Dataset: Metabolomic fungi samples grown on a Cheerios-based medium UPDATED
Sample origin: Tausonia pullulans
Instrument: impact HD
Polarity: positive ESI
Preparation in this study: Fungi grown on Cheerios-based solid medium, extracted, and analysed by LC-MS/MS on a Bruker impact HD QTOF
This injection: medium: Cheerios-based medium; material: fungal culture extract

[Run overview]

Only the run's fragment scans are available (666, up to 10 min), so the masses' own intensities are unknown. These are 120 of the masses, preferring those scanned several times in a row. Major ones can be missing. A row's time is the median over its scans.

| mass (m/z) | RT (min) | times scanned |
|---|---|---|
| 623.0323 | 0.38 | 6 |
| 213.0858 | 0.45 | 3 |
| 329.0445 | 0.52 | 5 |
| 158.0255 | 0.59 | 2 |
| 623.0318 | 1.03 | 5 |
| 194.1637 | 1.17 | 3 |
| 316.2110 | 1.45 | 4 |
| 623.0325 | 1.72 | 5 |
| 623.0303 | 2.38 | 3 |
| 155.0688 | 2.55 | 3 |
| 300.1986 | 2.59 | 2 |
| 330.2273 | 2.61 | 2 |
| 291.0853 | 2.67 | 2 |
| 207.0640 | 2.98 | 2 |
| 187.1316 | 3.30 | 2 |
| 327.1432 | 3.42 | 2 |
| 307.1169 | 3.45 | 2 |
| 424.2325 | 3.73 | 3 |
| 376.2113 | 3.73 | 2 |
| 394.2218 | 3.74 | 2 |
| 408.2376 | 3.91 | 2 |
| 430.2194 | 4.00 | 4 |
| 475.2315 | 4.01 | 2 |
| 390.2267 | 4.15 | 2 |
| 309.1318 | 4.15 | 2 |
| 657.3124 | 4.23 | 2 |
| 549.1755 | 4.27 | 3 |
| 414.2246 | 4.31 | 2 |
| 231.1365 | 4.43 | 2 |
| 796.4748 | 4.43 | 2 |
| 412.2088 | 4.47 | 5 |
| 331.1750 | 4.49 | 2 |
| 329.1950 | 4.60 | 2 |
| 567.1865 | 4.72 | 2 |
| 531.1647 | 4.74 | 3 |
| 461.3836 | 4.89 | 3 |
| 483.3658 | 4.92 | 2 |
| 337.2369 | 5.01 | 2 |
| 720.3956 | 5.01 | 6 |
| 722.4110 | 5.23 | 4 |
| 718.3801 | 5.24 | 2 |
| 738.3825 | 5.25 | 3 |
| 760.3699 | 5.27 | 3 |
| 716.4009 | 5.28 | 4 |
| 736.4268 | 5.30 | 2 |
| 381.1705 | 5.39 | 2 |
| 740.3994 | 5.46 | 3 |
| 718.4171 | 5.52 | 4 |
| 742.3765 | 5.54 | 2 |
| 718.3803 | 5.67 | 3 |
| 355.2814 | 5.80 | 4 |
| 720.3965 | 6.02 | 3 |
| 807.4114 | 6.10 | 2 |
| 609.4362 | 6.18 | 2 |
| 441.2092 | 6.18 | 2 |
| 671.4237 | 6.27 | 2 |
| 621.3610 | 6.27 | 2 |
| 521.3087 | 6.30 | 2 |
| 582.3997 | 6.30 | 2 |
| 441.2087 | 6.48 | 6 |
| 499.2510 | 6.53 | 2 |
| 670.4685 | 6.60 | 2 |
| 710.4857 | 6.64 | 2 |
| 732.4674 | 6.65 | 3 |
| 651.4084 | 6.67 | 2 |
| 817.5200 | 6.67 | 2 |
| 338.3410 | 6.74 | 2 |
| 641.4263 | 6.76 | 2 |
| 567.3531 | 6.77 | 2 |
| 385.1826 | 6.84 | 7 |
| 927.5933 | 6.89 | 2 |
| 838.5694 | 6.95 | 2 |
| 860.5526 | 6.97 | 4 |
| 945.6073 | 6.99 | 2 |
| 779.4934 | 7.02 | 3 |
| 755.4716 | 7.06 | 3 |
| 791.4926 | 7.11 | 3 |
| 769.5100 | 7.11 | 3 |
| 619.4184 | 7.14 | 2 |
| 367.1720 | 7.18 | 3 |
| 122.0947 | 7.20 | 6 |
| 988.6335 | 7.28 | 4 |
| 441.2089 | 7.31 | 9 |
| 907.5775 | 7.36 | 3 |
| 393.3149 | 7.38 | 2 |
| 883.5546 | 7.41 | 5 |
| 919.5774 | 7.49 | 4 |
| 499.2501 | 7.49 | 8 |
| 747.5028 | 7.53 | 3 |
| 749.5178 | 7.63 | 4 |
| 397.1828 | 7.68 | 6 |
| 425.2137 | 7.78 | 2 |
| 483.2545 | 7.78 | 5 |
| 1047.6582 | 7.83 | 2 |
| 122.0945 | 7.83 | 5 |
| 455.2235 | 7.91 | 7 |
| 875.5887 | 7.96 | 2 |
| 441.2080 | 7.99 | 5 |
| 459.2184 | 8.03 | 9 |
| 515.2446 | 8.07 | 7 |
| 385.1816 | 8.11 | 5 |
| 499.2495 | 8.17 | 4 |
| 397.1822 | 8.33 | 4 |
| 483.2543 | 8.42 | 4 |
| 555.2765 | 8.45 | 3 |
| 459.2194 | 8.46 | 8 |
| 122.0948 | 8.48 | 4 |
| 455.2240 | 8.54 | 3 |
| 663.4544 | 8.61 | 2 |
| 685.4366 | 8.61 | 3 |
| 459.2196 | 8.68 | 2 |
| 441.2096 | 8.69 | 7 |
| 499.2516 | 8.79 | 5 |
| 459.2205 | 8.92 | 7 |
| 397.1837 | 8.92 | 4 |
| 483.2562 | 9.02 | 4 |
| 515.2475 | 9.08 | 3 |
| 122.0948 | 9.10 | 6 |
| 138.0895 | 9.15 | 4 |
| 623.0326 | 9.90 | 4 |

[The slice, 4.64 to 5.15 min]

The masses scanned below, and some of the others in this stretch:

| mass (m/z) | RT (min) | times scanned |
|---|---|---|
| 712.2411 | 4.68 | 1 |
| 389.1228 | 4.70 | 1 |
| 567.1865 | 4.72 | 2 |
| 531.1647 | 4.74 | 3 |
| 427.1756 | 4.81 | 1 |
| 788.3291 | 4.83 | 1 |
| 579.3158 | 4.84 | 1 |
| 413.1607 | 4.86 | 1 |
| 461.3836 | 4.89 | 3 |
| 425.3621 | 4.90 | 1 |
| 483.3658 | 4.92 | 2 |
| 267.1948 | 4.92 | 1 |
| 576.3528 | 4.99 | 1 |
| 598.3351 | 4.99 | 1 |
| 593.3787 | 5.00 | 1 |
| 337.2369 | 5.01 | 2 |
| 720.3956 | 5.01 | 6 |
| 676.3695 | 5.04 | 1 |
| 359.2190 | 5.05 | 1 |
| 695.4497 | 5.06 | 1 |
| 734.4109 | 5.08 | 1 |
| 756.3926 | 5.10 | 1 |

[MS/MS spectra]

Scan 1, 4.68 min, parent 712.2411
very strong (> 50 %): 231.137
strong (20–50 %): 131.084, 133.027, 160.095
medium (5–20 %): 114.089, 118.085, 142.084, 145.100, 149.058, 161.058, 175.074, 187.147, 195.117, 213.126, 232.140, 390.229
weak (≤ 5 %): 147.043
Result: Small ions: 145.100 C11H13+, 131.084 C10H11+, 118.085 C5H12NO2+.

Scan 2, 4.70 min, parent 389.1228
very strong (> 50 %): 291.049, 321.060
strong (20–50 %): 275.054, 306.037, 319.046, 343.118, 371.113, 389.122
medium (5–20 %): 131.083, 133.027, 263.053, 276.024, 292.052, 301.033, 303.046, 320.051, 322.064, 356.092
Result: Ion formula C20H21O8+; adduct and structure open. A better scan would help confirm this.

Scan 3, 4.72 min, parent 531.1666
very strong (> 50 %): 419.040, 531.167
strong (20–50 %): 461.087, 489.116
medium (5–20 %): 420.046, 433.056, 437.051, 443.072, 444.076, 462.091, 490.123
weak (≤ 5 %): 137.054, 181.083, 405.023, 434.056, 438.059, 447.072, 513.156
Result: Neutral losses: C3H6 to 489.116.

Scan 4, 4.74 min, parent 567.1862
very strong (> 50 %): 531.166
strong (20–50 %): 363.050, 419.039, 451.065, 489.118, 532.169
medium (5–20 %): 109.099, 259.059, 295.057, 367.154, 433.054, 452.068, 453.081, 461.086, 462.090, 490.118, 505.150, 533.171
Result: The ion is best explained as C29H24FN8O4+.

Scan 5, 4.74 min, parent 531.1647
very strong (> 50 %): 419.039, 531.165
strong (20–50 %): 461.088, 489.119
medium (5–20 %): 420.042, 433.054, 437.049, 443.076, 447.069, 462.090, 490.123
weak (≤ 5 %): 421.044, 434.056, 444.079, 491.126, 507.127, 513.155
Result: Formula candidates: C16H36O17P+, score 0.33.

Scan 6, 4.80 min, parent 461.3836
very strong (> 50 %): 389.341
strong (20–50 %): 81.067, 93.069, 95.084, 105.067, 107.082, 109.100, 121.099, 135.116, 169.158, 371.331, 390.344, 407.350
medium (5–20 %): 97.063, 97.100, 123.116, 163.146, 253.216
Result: Neutral losses: 3 H2O to 407.350. Likely formula C26H52O6 ([M+H]+, ion C26H53O6+).
Chance of each structure for C26H52O6 [M+H]+: 11% 2,16,17,21-tetrahydroxyhexacosanoic acid, CCCCCC(O)CCCC(O)C(O)CCCCCCCCCCCCCC(O)C(=O)O; 3% [1,2,2,3,3-pentakis(hydroxymethyl)cycloicosyl]methanol, OCC1(CO)CCCCCCCCCCCCCCCCCC(CO)(CO)C1(CO)CO; 86% other

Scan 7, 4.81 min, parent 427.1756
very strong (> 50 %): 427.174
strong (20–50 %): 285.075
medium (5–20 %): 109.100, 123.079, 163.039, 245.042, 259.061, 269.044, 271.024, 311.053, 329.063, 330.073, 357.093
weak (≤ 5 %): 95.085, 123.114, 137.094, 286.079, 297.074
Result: Small ions: 109.100 C8H13+, 95.085 C7H11+.

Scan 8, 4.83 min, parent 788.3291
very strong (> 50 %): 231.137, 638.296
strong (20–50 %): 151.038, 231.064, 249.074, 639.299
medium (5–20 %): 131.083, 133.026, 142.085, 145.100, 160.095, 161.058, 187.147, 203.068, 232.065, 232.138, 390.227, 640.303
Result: Small ions: 145.100 C11H13+.

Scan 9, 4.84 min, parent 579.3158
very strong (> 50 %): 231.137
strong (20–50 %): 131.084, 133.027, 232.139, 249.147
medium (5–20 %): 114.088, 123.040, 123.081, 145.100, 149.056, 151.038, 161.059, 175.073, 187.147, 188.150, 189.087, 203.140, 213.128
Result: Tentative composition C31H47O10+.

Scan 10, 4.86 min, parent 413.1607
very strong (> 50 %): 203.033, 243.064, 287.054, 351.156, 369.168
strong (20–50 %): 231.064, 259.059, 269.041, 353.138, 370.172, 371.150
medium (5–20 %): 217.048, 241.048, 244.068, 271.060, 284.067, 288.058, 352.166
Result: Neutral losses: CO2 to 369.168, C2H4O2 to 353.138.

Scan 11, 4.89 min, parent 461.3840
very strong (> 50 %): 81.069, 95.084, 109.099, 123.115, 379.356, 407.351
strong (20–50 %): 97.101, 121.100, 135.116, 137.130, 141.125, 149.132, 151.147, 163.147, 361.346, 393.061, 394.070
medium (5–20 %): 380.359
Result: Likely formula C26H52O6 ([M+H]+, ion C26H53O6+). A better scan would help confirm this.

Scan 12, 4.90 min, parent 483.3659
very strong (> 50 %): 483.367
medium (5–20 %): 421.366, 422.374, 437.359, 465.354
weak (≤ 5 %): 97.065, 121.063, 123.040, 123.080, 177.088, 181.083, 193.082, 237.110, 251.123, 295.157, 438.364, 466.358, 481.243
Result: Comes out with scan 6, and together they fit one molecule, C26H52O6, as [M+H]+ there and [M+Na]+ here. From this scan alone: Neutral losses: H2O to 465.354. Small ions: 123.080 C8H11O+.

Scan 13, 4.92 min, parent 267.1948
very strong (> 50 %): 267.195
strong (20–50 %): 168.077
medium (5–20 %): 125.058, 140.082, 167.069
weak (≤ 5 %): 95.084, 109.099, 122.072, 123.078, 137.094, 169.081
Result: Small ions: 109.099 C8H13+, 95.084 C7H11+. Formula candidates: C16H27O3+, score 0.88.

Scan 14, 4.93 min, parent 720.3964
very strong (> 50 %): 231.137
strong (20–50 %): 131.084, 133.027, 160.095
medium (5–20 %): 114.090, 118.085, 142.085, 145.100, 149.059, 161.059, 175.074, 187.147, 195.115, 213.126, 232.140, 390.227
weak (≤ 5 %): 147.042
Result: Small ions: 160.095 C7H14NO3+, 145.100 C11H13+, 131.084 C10H11+, 118.085 C5H12NO2+.

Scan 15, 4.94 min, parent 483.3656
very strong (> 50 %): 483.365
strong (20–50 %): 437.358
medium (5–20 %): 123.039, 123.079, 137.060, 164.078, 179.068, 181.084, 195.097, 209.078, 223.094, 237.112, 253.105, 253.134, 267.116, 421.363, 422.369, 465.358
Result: Elutes with scan 6, and together they fit one molecule, C26H52O6, as [M+H]+ there and [M+Na]+ here. Going by this scan only: Neutral losses: CH2O2 to 437.358.

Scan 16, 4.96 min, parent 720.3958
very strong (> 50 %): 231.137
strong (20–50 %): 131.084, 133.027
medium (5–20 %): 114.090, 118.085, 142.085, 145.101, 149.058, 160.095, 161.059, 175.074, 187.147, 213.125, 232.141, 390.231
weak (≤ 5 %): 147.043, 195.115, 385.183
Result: Small ions: 160.095 C7H14NO3+, 131.084 C10H11+, 118.085 C5H12NO2+.

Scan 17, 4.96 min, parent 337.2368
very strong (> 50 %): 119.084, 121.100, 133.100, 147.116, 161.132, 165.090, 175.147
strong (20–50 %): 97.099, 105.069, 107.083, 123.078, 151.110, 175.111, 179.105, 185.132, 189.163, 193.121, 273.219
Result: Likely formula C20H32O4 ([M+H]+, ion C20H33O4+).
Chance of each structure for C20H32O4 [M+H]+: 7% Dihydroagathic acid, C=C1CCC2C(C)(C(=O)O)CCCC2(C)C1CCC(C)CC(=O)O; 7% CC1=C(C(=O)O)CC2C1(C)CCC(C)C2(C)CCC(C)CC(=O)O; 4% 12S,13R-dihydroxylabda-8(17),14-dien-19-oic acid, C=CC(C)(O)C(O)CC1C(=C)CCC2C(C)(C(=O)O)CCCC12C; 82% other

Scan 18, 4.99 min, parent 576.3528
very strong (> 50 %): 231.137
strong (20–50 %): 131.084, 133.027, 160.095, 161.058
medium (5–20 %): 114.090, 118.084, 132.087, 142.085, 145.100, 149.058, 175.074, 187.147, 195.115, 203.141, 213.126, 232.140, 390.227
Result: Small ions: 160.095 C7H14NO3+, 145.100 C11H13+, 131.084 C10H11+, 118.084 C5H12NO2+.

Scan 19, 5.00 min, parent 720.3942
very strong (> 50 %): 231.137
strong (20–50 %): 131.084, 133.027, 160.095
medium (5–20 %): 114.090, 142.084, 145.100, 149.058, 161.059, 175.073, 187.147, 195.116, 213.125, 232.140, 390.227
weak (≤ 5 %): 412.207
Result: Small ions: 160.095 C7H14NO3+, 145.100 C11H13+, 131.084 C10H11+.

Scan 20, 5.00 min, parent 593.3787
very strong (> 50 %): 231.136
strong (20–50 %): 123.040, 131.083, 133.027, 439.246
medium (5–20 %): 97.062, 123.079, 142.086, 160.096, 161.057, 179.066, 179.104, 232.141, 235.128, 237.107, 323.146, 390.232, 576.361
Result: Small ions: 160.096 C7H14NO3+, 123.079 C8H11O+.

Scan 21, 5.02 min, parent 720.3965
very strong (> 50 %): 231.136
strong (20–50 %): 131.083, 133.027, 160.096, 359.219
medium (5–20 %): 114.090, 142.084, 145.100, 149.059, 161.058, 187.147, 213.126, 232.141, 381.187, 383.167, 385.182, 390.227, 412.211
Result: Small ions: 160.096 C7H14NO3+, 145.100 C11H13+.

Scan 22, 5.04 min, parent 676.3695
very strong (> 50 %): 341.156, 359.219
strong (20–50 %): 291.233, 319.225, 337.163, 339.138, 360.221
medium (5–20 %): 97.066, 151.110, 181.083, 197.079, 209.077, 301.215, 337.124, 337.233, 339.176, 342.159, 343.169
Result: Small ions: 151.110 C10H15O+.

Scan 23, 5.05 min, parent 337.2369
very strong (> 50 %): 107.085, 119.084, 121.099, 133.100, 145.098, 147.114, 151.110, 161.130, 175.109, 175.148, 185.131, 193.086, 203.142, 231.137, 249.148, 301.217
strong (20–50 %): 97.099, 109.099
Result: Ion formula C20H33O4+; adduct and structure open.

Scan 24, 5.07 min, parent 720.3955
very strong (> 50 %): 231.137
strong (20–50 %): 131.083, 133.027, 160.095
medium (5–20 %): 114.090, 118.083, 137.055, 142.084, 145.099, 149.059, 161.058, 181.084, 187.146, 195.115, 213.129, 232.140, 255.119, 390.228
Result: Small ions: 160.095 C7H14NO3+, 145.099 C11H13+.

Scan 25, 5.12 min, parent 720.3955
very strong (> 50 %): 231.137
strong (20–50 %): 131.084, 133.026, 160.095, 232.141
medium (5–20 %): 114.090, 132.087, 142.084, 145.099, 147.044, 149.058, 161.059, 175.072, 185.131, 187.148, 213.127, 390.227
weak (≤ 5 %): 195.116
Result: Small ions: 160.095 C7H14NO3+, 145.099 C11H13+, 131.084 C10H11+.

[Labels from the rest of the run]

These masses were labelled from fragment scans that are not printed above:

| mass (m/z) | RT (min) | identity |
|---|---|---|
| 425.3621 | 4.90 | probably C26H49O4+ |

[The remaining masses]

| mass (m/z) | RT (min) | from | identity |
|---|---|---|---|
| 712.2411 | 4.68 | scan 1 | no label |
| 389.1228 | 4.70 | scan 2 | probably C20H21O8+ |
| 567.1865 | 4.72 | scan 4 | C29H24FN8O4+ |
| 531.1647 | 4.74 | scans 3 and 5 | no label |
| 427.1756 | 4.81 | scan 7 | no label |
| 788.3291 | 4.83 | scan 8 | no label |
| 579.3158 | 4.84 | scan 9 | tentatively C31H47O10+ |
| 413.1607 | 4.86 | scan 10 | no label |
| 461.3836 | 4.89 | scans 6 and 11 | probably C26H52O6 [M+H]+ |
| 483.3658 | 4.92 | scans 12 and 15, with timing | probably [M+Na]+ of the molecule that gives 461.3836 (C26H52O6) |
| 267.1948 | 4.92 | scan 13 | no label |
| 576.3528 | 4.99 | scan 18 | no label |
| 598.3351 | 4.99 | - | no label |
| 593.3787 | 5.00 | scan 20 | no label |
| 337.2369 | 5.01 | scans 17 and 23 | probably C20H32O4 [M+H]+ |
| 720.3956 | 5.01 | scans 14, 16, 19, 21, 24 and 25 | no label |
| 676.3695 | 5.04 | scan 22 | no label |
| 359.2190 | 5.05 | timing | probably [M+Na]+ of the molecule that gives 337.2369 (C20H32O4) |
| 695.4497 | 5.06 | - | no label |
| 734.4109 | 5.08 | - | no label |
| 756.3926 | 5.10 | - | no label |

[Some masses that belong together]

- At 4.89 min, 2 masses probably come from one molecule, C26H52O6: 461.3836 [M+H]+ and 483.3658 [M+Na]+.
- At 5.01 min, 2 masses probably come from one molecule, C20H32O4: 337.2369 [M+H]+ and 359.2190 [M+Na]+.